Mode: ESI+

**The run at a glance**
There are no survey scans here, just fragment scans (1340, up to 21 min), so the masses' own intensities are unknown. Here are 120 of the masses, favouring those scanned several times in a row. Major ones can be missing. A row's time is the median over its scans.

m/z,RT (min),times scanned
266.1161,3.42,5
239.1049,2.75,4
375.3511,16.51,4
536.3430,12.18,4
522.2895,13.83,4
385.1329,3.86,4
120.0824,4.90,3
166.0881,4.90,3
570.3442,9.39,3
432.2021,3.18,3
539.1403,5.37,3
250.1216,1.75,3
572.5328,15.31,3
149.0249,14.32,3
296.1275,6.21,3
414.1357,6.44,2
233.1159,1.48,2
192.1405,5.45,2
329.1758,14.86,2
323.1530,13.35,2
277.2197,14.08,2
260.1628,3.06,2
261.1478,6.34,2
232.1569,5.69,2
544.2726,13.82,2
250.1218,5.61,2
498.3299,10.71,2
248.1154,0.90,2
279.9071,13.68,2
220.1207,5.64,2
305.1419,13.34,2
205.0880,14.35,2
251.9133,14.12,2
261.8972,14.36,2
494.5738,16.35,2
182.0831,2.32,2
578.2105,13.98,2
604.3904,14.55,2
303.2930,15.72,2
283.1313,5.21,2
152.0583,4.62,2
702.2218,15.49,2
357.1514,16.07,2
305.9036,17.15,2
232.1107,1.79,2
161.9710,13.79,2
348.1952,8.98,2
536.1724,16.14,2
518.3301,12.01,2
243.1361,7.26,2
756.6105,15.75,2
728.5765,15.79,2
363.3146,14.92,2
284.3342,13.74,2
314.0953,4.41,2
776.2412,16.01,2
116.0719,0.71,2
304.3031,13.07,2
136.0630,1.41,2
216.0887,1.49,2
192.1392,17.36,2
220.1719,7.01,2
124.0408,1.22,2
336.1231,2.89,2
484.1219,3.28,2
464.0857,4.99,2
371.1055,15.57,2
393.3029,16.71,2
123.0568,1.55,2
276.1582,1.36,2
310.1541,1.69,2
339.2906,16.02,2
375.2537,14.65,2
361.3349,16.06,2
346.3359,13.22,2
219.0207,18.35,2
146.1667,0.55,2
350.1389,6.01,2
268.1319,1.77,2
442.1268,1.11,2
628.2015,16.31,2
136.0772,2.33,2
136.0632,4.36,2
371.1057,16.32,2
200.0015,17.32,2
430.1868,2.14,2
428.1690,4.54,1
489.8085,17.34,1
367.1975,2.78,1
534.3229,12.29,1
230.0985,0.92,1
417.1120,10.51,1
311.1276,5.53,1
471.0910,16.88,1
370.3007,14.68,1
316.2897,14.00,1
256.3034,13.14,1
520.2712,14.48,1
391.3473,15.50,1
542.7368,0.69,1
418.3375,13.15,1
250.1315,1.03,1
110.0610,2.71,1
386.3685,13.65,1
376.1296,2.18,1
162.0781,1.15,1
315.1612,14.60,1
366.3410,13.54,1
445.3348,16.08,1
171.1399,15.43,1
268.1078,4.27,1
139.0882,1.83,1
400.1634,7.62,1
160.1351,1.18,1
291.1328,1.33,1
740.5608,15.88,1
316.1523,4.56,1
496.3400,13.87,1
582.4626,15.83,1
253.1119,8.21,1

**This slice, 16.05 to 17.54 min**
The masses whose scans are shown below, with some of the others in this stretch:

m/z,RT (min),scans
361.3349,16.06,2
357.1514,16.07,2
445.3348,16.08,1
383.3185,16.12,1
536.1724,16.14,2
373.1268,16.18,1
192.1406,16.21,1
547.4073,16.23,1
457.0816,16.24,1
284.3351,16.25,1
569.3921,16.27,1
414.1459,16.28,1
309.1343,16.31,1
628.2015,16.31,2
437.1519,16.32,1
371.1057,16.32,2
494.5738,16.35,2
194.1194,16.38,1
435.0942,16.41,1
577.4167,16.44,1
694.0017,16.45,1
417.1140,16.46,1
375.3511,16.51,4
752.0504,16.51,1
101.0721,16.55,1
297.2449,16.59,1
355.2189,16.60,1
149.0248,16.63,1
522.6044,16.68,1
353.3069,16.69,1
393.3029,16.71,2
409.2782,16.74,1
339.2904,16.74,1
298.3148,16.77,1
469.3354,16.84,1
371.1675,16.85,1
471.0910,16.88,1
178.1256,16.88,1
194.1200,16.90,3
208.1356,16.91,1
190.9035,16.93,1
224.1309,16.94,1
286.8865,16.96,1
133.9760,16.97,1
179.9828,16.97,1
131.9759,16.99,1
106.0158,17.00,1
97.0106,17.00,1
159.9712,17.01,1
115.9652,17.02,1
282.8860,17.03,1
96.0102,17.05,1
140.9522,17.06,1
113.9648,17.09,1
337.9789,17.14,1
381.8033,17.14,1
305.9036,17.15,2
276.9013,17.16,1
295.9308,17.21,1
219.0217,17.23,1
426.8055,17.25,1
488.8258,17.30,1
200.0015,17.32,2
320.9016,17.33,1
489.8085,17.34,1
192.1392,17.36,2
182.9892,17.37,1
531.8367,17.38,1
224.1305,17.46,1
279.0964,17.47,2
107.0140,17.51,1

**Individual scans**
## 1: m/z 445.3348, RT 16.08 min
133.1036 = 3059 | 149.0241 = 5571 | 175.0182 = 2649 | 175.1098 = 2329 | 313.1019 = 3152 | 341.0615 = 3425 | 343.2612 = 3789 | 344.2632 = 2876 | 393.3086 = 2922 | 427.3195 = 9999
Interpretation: Assigned ions: 427.3195 C28H43O3+, 149.0241 C8H5O3+. Best ion formula, uncertain: C28H45O4+.

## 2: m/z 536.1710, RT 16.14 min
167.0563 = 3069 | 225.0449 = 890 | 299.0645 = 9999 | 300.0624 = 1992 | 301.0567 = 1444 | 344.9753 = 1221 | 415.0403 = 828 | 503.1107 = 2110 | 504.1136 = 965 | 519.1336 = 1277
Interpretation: Likely siloxane background ion. (p = 0.95)

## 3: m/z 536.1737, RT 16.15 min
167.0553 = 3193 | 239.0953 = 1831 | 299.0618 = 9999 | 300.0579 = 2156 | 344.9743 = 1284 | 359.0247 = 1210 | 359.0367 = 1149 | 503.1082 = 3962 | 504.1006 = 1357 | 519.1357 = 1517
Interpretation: Likely siloxane background ion. (p = 0.95)

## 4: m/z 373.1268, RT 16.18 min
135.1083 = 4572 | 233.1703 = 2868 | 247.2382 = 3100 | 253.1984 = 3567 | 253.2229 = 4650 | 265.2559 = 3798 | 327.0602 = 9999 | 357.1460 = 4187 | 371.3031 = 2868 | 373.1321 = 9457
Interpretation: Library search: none. No confident formula.

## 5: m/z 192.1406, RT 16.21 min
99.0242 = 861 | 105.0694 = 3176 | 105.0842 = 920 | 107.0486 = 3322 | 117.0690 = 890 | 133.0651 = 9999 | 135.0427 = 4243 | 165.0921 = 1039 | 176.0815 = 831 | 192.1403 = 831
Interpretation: Assigned ions: 133.0651 C9H9O+, 117.0690 C9H9+, 107.0486 C7H7O+, 105.0694 C8H9+. Composition C12H18NO+; not identified further. (p = 0.94)

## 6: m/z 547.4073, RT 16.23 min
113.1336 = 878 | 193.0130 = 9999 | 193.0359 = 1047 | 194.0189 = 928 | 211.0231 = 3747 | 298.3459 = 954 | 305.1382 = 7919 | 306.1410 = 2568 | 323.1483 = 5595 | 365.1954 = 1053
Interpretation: Fragments: 323.1483 C17H23O6+, 305.1382 C17H21O5+, 193.0130 C9H5O5+. Ion C33H55O6+, likely [M+H]+ of C33H54O6; structure open. (p = 0.89). Class: Benzene and substituted derivatives.
Candidates for C33H54O6 [M+H]+, with the chance of each: trioctyl benzene-1,2,4-tricarboxylate, CCCCCCCCOC(=O)c1ccc(C(=O)OCCCCCCCC)c(C(=O)OCCCCCCCC)c1 0.20; Tris(2-ethylhexyl)trimellitate, CCCCC(CC)COC(=O)c1ccc(C(=O)OCC(CC)CCCC)c(C(=O)OCC(CC)CCCC)c1 0.15; none of these 0.65

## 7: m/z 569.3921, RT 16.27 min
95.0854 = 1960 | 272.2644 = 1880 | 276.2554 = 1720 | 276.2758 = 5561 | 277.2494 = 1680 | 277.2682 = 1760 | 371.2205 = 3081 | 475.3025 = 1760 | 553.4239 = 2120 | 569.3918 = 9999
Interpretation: Appears at about the same time as scan 6, and the two masses fit one molecule, C33H54O6, as [M+H]+ there and [M+Na]+ here. From this scan alone: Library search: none. No confident formula.

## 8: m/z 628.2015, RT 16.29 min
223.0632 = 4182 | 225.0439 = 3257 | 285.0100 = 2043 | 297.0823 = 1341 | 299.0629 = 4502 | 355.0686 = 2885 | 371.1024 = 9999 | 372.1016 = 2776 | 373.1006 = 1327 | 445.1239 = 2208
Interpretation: Likely siloxane background ion. (p = 0.95)

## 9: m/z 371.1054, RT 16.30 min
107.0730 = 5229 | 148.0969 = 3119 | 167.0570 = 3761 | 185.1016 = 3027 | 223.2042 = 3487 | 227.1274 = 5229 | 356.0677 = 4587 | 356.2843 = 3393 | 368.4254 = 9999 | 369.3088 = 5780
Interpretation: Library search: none. No confident formula.

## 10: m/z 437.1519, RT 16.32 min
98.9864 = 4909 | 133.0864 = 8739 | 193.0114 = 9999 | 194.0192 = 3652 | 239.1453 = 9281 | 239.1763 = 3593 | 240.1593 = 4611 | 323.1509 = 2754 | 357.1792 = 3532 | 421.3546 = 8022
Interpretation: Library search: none. No confident formula. Mass differences fit HPO3 to 357.1792.

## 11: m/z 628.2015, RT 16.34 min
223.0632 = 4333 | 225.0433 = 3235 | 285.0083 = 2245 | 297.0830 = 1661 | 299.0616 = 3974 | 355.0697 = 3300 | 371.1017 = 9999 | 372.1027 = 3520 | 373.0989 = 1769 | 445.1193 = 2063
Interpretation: Likely siloxane background ion. (p = 0.95)

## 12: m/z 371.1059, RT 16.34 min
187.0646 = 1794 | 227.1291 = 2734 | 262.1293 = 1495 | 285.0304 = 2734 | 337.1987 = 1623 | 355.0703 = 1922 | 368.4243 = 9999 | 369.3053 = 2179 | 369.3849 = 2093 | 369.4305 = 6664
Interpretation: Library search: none. No confident formula.

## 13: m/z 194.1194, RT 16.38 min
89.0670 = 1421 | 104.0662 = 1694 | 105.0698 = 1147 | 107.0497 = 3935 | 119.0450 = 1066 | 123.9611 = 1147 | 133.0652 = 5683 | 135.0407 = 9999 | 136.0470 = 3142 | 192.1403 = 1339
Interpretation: Peaks explained: 133.0652 C9H9O+, 107.0497 C7H7O+, 105.0698 C8H9+. Ion C11H16NO2+, likely [M+H]+ of C11H15NO2; structure open. Some main peaks are unassigned, so the spectrum may be mixed.

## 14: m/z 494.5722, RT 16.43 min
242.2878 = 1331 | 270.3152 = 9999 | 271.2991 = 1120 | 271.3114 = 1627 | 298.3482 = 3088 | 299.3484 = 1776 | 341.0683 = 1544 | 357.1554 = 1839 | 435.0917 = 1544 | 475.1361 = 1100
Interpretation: Fragment formulas: 298.3482 C20H44N+, 270.3152 C18H40N+. Best ion formula, uncertain: C34H72N+.

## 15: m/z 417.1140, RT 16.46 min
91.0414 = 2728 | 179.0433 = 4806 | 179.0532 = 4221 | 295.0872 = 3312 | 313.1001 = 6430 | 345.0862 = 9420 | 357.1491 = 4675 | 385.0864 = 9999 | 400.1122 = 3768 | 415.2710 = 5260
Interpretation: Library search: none. No confident formula. Mass differences fit CH4O to 385.0864.

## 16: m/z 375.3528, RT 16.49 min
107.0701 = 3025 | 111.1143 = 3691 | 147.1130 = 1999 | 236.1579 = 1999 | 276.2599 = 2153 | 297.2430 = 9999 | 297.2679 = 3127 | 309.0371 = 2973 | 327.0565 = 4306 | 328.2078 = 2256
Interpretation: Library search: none. No confident formula. Small ions: 107.0701 C4H11O3+.

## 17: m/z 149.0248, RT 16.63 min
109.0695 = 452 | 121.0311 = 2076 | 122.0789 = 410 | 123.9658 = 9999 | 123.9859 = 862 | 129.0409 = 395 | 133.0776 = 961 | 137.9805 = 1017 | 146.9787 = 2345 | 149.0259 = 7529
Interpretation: Likely inorganic or metal-containing ion. (p = 0.80)

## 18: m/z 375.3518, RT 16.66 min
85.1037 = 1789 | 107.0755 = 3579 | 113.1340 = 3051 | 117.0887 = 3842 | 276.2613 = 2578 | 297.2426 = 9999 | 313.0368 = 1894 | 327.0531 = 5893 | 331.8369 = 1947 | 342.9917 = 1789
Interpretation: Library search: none. No confident formula. Small ions: 113.1340 C8H17+.

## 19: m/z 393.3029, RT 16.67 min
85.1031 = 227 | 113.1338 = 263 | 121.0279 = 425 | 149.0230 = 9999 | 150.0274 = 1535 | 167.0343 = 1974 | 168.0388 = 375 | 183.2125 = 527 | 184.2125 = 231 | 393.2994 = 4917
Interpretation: Ion C22H42NaO4+, likely [M+Na]+ of C22H42O4; structure open.

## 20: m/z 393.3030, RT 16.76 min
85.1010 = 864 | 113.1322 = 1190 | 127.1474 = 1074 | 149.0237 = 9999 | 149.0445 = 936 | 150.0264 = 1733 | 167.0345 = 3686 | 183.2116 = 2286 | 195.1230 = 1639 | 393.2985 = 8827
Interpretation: Best ion formula, uncertain: C22H42NaO4+. This scan alone may not settle the call.

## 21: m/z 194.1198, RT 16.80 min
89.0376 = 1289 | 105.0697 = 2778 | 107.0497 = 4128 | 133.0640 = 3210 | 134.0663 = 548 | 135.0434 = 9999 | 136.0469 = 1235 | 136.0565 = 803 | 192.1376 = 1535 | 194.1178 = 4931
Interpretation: Fragment formulas: 135.0434 C8H7O2+, 107.0497 C7H7O+. Composition C11H16NO2+; not identified further. (p = 0.99)

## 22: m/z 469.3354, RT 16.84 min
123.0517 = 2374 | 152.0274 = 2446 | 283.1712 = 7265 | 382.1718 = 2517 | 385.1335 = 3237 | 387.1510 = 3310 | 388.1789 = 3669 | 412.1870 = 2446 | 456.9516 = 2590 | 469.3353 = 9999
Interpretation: Best ion formula, uncertain: C30H45O4+. Some main peaks are unassigned, so the spectrum may be mixed.

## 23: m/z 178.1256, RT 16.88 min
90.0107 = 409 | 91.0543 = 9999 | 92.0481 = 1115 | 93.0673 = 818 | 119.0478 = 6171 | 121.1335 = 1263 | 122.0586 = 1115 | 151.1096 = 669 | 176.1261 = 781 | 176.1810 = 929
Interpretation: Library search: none. Ranked ion formulas (unconfirmed): C11H16NO+ 0.49.

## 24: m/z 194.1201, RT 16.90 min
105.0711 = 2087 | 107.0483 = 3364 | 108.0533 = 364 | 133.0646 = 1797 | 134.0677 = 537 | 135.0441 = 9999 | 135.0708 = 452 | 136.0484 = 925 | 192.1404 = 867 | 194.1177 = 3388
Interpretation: Peaks explained: 135.0441 C8H7O2+, 107.0483 C7H7O+. Best ion formula, uncertain: C11H16NO2+. (p = 0.79)

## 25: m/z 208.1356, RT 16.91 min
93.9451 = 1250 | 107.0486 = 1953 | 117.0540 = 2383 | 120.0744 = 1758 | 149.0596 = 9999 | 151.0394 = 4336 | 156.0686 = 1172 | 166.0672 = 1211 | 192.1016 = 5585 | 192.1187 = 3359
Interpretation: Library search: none. No confident formula. Mass differences fit C3H9N to 149.0596.

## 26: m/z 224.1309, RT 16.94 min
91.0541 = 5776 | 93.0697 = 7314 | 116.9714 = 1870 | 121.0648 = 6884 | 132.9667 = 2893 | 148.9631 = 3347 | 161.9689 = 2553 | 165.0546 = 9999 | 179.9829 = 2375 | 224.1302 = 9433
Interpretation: Assigned product ions: 165.0546 C9H9O3+, 121.0648 C8H9O+, 93.0697 C7H9+, 91.0541 C7H7+. Composition C12H18NO3+; not identified further. (p = 1.00)

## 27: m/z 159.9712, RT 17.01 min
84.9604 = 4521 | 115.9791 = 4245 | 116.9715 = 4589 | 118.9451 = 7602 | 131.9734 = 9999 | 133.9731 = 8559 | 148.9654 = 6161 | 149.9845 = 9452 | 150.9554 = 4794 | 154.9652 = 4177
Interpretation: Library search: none. No confident formula. Mass differences fit CO2 to 115.9791.

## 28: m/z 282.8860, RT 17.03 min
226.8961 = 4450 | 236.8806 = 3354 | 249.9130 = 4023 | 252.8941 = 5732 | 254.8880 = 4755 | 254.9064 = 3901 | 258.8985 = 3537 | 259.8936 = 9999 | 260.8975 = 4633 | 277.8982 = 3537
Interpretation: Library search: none. No confident formula. Mass differences fit CO to 254.8880, CH2O2 to 236.8806.

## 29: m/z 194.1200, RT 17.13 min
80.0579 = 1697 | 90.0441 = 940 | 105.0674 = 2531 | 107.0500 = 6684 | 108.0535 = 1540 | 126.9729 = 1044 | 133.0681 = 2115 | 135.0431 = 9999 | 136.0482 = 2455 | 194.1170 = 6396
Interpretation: Assigned ions: 135.0431 C8H7O2+, 107.0500 C7H7O+. Composition C11H16NO2+; not identified further. (p = 0.97)

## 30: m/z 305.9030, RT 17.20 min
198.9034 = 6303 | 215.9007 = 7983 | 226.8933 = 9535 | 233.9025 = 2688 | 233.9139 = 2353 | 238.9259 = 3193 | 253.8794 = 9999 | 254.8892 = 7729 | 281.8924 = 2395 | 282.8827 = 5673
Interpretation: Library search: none. Ranked ion formulas (unconfirmed): C7H5BrN3O2S2+ 0.18.

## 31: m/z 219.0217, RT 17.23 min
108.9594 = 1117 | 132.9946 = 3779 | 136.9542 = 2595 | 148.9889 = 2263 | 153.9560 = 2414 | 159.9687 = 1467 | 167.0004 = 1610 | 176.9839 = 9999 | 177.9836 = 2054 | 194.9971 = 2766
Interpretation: Likely inorganic or metal-containing ion. (p = 0.80)

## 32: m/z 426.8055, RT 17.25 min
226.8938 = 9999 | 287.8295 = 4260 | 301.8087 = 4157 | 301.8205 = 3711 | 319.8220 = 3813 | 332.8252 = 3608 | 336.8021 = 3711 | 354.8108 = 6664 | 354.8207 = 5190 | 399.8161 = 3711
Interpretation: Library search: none. No confident formula.

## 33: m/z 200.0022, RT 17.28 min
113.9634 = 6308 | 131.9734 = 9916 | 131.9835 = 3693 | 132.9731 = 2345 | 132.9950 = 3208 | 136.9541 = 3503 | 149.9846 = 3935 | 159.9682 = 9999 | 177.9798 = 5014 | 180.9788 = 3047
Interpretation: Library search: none. Ranked ion formulas (unconfirmed): C7H6NO4S+ 0.58. The first would be C7H5NO4S as [M+H]+. Under C7H6NO4S+: peaks explained: 159.9682 C4H2NO4S+, 149.9846 C3H4NO4S+, 132.9950 C4H5O3S+, 131.9734 C3H2NO3S+, 113.9634 C3NO2S+.

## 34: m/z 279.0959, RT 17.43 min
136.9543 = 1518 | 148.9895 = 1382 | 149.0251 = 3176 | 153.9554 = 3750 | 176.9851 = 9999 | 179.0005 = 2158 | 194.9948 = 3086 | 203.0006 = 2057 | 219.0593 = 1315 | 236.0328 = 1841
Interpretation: Likely metal adduct ion. (p = 0.58)

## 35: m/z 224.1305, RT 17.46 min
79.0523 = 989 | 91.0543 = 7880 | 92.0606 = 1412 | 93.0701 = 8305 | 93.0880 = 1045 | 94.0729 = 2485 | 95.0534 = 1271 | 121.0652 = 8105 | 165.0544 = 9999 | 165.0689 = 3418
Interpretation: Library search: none. Ranked ion formulas (unconfirmed): C12H18NO3+ 0.38. Mass differences fit C3H9N to 165.0544.

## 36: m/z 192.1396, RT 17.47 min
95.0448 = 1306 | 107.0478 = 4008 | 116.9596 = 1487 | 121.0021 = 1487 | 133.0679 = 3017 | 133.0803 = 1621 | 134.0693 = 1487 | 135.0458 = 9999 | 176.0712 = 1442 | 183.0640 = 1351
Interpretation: Best ion formula, uncertain: C12H18NO+. Some main peaks are unassigned, so the spectrum may be mixed.

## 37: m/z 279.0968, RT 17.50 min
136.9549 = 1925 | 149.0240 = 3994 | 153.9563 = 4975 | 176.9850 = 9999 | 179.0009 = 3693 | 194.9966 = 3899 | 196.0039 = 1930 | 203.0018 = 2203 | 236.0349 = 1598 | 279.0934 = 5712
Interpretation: Likely metal adduct ion. (p = 0.58)

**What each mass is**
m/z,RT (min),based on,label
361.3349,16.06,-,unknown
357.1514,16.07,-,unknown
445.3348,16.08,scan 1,tentatively C28H45O4+
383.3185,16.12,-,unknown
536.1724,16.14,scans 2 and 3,probably a siloxane background ion
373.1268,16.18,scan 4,unknown
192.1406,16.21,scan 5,C12H18NO+
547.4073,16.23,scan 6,probably C33H54O6 [M+H]+
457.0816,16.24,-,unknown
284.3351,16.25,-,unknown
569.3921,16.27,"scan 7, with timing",probably [M+Na]+ of the molecule that gives 547.4073 (C33H54O6)
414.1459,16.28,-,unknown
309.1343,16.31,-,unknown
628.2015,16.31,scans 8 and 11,probably a siloxane background ion
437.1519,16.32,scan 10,unknown
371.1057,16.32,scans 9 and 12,unknown
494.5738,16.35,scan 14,tentatively C34H72N+
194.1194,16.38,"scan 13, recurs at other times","probably C11H15NO2 [M+H]+ (the spectrum may be mixed) (perhaps background, or a peak's tail)"
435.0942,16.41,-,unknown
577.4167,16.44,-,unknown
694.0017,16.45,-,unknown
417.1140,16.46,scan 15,unknown
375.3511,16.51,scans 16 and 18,unknown
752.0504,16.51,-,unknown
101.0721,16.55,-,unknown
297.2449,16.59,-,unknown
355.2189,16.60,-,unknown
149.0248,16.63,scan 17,probably an inorganic or metal-containing ion
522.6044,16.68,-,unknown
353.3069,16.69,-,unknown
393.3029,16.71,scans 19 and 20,probably C22H42O4 [M+Na]+
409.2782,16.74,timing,probably [M+K]+ of the molecule that gives 393.3029 (C22H42O4)
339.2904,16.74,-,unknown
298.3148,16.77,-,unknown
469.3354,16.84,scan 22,tentatively C30H45O4+ (the spectrum may be mixed)
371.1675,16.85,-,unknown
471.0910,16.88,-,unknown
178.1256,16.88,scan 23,unknown
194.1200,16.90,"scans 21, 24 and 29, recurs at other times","C11H16NO2+ (perhaps background, or a peak's tail)"
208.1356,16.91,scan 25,unknown
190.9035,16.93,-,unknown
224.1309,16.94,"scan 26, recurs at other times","C12H18NO3+ (perhaps background, or a peak's tail)"
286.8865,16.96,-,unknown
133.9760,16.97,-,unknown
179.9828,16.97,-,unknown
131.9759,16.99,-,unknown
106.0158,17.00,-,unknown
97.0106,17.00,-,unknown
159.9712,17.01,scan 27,unknown
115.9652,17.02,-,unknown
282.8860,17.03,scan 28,unknown
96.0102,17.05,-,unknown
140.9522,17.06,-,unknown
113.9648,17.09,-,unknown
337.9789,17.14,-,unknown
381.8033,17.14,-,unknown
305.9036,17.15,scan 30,unknown
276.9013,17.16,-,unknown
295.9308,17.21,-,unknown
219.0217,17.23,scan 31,probably an inorganic or metal-containing ion
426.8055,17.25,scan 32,unknown
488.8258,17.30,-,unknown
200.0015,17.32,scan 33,unknown
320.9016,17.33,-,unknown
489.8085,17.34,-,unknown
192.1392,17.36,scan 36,tentatively C12H18NO+ (the spectrum may be mixed)
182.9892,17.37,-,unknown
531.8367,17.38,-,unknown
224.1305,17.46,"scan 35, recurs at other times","unknown (perhaps background, or a peak's tail)"
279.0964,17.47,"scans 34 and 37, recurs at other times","probably a metal adduct ion (perhaps background, or a peak's tail)"
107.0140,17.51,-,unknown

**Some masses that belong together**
- At 16.23 min, 2 masses probably come from one molecule, C33H54O6: 547.4073 [M+H]+ and 569.3921 [M+Na]+.
- At 16.71 min, 2 masses probably come from one molecule, C22H42O4: 393.3029 [M+Na]+ and 409.2782 [M+K]+.